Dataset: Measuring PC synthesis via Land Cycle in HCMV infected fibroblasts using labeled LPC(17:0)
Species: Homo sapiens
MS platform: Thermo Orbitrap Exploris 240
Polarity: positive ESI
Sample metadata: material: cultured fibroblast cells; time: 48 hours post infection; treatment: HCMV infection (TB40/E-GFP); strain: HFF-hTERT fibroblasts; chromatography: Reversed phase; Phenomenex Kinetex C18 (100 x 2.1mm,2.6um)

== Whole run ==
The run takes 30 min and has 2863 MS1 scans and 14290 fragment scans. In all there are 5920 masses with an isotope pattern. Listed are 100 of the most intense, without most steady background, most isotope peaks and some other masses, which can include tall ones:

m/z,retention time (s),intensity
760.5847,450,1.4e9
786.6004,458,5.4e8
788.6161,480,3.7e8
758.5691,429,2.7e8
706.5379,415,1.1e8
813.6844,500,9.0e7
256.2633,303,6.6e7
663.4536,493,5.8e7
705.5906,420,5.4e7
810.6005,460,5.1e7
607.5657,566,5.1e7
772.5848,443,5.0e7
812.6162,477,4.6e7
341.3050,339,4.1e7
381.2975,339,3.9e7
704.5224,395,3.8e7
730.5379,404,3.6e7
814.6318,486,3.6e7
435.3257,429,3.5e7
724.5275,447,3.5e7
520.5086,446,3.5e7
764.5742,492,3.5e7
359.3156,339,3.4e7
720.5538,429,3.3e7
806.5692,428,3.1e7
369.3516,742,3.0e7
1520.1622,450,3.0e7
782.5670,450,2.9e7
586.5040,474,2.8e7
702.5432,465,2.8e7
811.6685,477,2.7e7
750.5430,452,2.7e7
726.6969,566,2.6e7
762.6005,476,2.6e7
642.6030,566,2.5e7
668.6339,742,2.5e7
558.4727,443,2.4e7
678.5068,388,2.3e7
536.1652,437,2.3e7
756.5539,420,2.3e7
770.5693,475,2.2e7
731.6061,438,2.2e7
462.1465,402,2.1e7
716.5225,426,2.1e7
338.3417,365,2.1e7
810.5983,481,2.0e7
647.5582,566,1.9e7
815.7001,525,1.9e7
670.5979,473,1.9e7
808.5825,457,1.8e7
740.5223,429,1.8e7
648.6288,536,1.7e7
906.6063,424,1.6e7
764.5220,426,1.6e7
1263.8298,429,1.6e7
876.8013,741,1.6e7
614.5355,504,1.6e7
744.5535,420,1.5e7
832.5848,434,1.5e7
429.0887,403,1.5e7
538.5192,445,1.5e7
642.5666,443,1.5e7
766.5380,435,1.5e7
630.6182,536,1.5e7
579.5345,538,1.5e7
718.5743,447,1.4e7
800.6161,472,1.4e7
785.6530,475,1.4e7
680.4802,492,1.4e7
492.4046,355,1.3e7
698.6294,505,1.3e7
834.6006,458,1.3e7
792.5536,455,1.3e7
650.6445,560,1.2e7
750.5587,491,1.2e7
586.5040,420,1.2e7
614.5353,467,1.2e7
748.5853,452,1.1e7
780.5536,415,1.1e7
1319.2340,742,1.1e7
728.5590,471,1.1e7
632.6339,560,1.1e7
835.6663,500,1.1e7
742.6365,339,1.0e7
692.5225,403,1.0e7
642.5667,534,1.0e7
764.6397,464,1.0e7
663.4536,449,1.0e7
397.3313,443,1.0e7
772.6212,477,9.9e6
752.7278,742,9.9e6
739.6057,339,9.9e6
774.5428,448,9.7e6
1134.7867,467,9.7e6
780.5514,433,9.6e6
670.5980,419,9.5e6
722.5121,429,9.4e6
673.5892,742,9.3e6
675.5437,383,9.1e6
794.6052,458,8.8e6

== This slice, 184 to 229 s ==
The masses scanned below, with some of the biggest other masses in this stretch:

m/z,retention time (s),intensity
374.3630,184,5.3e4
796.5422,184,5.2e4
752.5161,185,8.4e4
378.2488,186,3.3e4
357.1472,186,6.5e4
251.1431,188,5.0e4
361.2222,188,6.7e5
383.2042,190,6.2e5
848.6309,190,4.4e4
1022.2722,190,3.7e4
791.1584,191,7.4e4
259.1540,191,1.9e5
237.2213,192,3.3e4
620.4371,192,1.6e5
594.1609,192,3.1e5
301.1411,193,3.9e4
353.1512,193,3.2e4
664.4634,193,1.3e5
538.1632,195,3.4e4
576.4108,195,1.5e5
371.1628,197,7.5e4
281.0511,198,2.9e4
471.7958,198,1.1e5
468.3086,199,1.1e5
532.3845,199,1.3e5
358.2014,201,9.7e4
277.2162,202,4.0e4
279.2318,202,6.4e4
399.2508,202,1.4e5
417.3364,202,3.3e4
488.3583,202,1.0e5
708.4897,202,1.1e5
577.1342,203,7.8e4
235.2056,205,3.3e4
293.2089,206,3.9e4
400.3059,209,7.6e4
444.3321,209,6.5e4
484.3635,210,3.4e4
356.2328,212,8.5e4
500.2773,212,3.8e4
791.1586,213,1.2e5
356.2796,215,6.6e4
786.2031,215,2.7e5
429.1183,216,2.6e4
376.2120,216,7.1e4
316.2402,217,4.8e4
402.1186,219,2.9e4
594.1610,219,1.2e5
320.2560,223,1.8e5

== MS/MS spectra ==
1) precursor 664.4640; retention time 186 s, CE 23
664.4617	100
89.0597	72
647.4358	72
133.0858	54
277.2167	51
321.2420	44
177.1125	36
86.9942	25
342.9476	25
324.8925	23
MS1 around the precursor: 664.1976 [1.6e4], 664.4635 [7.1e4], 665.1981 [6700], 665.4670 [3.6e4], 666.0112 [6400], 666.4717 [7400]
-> Ion formula C34H66NO11+; adduct and structure open. (p = 0.99).
Peaks:
  664.4617 = C34H66NO11+ precursor
  647.4358 = C34H63O11+ (loss of NH3)
  321.2420 = C20H33O3+
  277.2167 = C18H29O2+
  177.1125 = C8H17O4+
  133.0858 = C6H13O3+
  89.0597 = C4H9O2+

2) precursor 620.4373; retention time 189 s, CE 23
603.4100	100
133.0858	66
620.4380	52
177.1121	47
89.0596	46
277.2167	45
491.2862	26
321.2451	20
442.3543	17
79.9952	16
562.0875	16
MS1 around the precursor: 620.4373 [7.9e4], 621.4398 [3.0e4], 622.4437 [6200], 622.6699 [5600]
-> [M+NH4]+ of C32H58O10; best candidate, uncertain: Igepal CA, CC(C)(C)CC(C)(C)c1ccc(OCCOCCOCCOCCOCCOCCOCCOCCOCCO)cc1. (p = 0.69).
Candidates for C32H58O10 [M+NH4]+, with the chance of each:
  Igepal CA, CC(C)(C)CC(C)(C)c1ccc(OCCOCCOCCOCCOCCOCCOCCOCCOCCO)cc1: 69%
  CCCCCCCCc1ccc(OCCOCCOCCOCCOCCOCCOCCOCCOCCO)cc1: 6%
  not listed: 25%
Peaks:
  620.4380 = C32H62NO10+ precursor
  603.4100 = C32H59O10+ (loss of NH3)
  491.2862 = C24H43O10+
  321.2451 = C23H31N+•
  277.2167 = C18H29O2+
  177.1121 = C8H17O4+
  133.0858 = C6H13O3+
  89.0596 = C4H9O2+

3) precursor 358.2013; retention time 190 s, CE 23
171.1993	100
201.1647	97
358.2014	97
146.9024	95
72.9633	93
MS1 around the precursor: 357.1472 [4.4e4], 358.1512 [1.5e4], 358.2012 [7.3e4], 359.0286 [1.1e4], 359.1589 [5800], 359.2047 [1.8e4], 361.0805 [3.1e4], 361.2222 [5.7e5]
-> Ion formula probably C21H28NO4+. A better scan would help confirm this.

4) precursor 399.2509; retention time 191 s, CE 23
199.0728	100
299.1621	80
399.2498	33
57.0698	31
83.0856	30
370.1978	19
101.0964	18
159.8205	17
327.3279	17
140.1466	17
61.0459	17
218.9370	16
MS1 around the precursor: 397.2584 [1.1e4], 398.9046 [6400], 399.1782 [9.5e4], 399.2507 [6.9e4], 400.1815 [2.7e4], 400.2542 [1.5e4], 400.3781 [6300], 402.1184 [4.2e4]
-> [M+H]+ of C18H39O7P, probably Tri(butoxyethyl)phosphate, CCCCOCCOP(=O)(OCCOCCCC)OCCOCCCC. (p = 0.88) The spectrum may be mixed.
Candidates for C18H39O7P [M+H]+, with the chance of each:
  Tri(butoxyethyl)phosphate, CCCCOCCOP(=O)(OCCOCCCC)OCCOCCCC: 88%
  not listed: 12%
Peaks:
  399.2498 = C18H40O7P+ precursor
  299.1621 = C12H28O6P+ (*OP(=O)(OCCOCCCC)OCCOCCCC)
  199.0728 = C6H16O5P+
  101.0964 = C6H13O+ (*CCOCCCC)
  83.0856 = C6H11+
  57.0698 = C4H9+ (*CCCC)

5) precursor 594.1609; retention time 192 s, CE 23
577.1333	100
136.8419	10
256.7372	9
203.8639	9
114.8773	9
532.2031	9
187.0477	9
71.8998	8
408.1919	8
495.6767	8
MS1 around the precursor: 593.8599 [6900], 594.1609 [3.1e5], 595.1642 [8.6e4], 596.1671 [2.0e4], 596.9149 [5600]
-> Ion formula probably C30H28NO12+. A better scan would help confirm this. (p = 0.71).
Peaks:
  577.1333 = C30H25O12+ (loss of NH3)

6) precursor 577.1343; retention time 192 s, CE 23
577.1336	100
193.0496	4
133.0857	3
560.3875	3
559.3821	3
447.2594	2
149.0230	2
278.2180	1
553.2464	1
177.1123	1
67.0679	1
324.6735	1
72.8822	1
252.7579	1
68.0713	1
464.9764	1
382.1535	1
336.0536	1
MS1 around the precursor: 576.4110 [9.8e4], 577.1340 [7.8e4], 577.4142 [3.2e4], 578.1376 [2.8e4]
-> Ion formula probably C30H25O12+.

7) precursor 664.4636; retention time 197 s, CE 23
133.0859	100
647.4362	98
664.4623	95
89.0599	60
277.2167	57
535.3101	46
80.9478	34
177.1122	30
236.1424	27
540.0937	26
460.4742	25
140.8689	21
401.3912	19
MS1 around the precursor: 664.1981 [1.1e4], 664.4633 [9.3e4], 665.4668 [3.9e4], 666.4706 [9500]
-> Ion formula C34H66NO11+; adduct and structure open. (p = 0.99).
Peaks:
  664.4623 = C34H66NO11+ precursor
  647.4362 = C34H63O11+ (loss of NH3)
  535.3101 = C26H47O11+
  277.2167 = C18H29O2+
  236.1424 = C17H18N+
  177.1122 = C8H17O4+
  133.0859 = C6H13O3+
  89.0599 = C4H9O2+

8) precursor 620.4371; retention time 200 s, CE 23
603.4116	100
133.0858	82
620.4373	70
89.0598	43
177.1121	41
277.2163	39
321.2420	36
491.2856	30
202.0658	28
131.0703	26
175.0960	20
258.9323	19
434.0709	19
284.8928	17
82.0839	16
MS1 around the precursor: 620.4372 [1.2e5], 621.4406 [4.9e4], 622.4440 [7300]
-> Ion formula C32H62NO10+; adduct and structure open. (p = 1.00). Likely class: Benzene and substituted derivatives.
Peaks:
  620.4373 = C32H62NO10+ precursor
  603.4116 = C32H59O10+ (loss of NH3)
  491.2856 = C24H43O10+
  321.2420 = C20H33O3+
  277.2163 = C18H29O2+
  202.0658 = C15H8N+
  177.1121 = C8H17O4+
  175.0960 = C8H15O4+
  133.0858 = C6H13O3+
  131.0703 = C6H11O3+
  89.0598 = C4H9O2+

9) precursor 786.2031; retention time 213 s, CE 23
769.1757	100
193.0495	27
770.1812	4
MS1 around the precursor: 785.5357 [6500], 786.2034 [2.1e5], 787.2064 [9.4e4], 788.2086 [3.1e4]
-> [M+NH4]+ of C40H32O16, probably O=C1OCCOC(=O)c2ccc(cc2)C(=O)OCCOC(=O)c2ccc(cc2)C(=O)OCCOC(=O)c2ccc(cc2)C(=O)OCCOC(=O)c2ccc1cc2. (p = 0.72).
Candidates for C40H32O16 [M+NH4]+, with the chance of each:
  O=C1OCCOC(=O)c2ccc(cc2)C(=O)OCCOC(=O)c2ccc(cc2)C(=O)OCCOC(=O)c2ccc(cc2)C(=O)OCCOC(=O)c2ccc1cc2: 72%
  not listed: 28%
Peaks:
  769.1757 = C40H33O16+ (loss of NH3)
  193.0495 = C10H9O4+

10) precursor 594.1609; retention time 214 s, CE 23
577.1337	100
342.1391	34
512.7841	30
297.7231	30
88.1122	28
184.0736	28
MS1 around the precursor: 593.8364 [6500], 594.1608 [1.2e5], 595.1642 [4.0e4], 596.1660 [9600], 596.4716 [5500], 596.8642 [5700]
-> Ion formula probably C30H28NO12+. A better scan would help confirm this. (p = 0.70).
Peaks:
  577.1337 = C30H25O12+ (loss of NH3)

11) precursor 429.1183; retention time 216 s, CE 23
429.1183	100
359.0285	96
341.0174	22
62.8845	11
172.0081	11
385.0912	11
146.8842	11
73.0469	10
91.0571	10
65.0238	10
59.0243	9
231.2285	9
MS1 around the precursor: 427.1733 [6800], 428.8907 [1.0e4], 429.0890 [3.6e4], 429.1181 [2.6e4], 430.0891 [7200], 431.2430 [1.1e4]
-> Likely siloxane background ion. (p = 0.95) The spectrum may be mixed.

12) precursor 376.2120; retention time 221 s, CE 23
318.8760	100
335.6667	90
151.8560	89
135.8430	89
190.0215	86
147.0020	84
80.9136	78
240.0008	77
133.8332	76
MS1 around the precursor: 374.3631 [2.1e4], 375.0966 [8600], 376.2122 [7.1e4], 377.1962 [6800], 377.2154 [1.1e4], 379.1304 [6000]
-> Ion formula probably C21H30NO5+. A better scan would help confirm this. Much of the strong signal is not assigned to this ion.

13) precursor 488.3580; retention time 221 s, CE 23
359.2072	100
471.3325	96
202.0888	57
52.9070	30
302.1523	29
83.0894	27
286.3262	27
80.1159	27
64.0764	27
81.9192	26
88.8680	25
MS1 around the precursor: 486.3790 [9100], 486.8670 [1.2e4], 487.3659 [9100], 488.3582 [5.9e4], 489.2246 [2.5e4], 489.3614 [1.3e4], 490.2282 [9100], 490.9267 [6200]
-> Ion formula probably C26H50NO7+.

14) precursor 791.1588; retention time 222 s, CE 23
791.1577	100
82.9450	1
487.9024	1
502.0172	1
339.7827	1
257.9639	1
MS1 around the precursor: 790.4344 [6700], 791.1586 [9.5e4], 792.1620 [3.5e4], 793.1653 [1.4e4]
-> Elutes with scan 9, and the two masses fit one molecule, C40H32O16, as [M+NH4]+ there and [M+Na]+ here. So this ion is probably C40H32NaO16+.

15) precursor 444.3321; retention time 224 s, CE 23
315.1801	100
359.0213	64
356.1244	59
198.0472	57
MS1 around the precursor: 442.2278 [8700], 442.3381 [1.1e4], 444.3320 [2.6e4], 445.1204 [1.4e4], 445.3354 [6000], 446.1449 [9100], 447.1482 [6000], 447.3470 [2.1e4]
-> Ion formula probably C24H46NO6+.

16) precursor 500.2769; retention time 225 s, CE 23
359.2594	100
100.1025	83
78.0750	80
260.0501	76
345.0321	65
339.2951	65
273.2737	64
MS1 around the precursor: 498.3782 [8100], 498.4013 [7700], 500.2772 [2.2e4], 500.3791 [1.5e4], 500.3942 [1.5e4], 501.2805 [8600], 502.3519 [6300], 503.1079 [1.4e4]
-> Ion formula C25H43NO7P+; adduct and structure open. A better scan would help confirm this. The spectrum may be mixed.

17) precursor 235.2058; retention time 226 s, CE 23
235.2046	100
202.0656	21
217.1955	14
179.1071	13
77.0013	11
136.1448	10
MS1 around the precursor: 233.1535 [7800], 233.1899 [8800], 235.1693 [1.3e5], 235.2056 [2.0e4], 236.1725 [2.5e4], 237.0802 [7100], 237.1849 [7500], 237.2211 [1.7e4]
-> Ion formula probably C16H27O+. A better scan would help confirm this. The spectrum may be mixed.

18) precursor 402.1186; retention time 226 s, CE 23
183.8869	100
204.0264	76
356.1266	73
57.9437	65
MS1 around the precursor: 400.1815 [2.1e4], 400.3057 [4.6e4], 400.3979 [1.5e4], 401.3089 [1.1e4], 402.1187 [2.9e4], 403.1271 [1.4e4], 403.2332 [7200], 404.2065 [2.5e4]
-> Ion formula probably C20H20NO8+. Another ion of the same compound would help confirm this. Much of the strong signal is not assigned to this ion.

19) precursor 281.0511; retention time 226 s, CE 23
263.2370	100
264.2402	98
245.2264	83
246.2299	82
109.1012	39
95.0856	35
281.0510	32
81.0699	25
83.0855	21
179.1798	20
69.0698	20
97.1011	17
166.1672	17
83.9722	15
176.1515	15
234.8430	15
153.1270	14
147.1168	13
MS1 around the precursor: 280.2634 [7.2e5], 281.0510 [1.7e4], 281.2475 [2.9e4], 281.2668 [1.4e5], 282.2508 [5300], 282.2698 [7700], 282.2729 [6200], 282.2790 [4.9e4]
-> Unknown. The spectrum may be mixed.

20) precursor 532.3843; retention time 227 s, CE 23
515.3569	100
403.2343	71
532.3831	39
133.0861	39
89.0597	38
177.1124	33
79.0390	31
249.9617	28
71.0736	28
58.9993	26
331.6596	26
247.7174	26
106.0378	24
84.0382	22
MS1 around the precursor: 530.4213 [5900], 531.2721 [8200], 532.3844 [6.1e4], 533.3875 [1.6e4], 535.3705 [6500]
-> Ion formula probably C28H54NO8+. A better scan would help confirm this. (p = 0.72).
Peaks:
  532.3831 = C28H54NO8+ precursor
  515.3569 = C28H51O8+ (loss of NH3)
  79.0390 = C2H7O3+

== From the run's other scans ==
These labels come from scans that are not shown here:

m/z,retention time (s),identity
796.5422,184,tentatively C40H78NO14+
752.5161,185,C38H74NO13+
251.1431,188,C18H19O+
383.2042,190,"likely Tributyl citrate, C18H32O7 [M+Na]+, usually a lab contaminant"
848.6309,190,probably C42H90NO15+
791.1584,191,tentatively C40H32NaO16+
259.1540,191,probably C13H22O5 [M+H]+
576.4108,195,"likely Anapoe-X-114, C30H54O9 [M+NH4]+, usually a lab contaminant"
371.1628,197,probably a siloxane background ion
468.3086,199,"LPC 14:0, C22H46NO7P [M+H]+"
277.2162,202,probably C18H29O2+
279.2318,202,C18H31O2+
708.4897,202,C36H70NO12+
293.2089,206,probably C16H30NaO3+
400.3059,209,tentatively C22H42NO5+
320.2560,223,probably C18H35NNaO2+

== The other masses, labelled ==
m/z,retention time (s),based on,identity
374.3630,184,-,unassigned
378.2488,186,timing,"probably [M+NH4]+ of the molecule that gives 383.2042 (likely Tributyl citrate), usually a lab contaminant"
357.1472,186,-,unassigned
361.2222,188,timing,"probably [M+H]+ of the molecule that gives 383.2042 (likely Tributyl citrate), usually a lab contaminant"
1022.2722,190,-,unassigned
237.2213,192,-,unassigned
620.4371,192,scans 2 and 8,"tentatively Igepal CA, C32H58O10 [M+NH4]+, usually a lab contaminant"
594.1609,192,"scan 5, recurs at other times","tentatively C30H28NO12+ (perhaps background, or a peak's tail)"
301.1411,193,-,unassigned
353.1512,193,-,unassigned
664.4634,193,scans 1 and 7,C34H66NO11+
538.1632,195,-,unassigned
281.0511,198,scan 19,unassigned
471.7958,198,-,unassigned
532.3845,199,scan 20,tentatively C28H54NO8+
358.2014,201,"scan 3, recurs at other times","tentatively C21H28NO4+ (perhaps background, or a peak's tail)"
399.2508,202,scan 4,"likely Tri(butoxyethyl)phosphate, C18H39O7P [M+H]+ (the spectrum may be mixed), usually a lab contaminant"
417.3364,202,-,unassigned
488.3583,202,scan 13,tentatively C26H50NO7+
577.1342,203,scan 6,tentatively C30H25O12+
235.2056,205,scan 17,tentatively C16H27O+ (the spectrum may be mixed)
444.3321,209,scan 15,tentatively C24H46NO6+
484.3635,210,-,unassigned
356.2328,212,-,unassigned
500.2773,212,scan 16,probably C25H43NO7P+ (the spectrum may be mixed)
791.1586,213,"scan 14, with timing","probably [M+Na]+ of the molecule that gives 786.2031 (C40H32O16), usually a lab contaminant"
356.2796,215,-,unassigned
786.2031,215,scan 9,"likely O=C1OCCOC(=O)c2ccc(cc2)C(=O)OCCOC(=O)c2ccc(cc2)C(=O)OCCOC(=O)c2ccc(cc2)C(=O)OCCOC(=O)c2ccc1cc2, C40H32O16 [M+NH4]+, usually a lab contaminant"
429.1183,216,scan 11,probably a siloxane background ion
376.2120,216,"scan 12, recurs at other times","tentatively C21H30NO5+ (the spectrum may be mixed) (perhaps background, or a peak's tail)"
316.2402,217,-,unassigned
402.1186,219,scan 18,tentatively C20H20NO8+ (the spectrum may be mixed)
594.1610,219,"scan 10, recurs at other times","tentatively C30H28NO12+ (perhaps background, or a peak's tail)"

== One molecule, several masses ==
- At 190 s, 3 masses probably come from one molecule, likely Tributyl citrate (C18H32O7), usually a lab contaminant: 383.2042 [M+Na]+, 361.2222 [M+H]+ and 378.2488 [M+NH4]+.
- At 215 s, 2 masses probably come from one molecule, likely O=C1OCCOC(=O)c2ccc(cc2)C(=O)OCCOC(=O)c2ccc(cc2)C(=O)OCCOC(=O)c2ccc(cc2)C(=O)OCCOC(=O)c2ccc1cc2 (C40H32O16), usually a lab contaminant: 786.2031 [M+NH4]+ and 791.1586 [M+Na]+.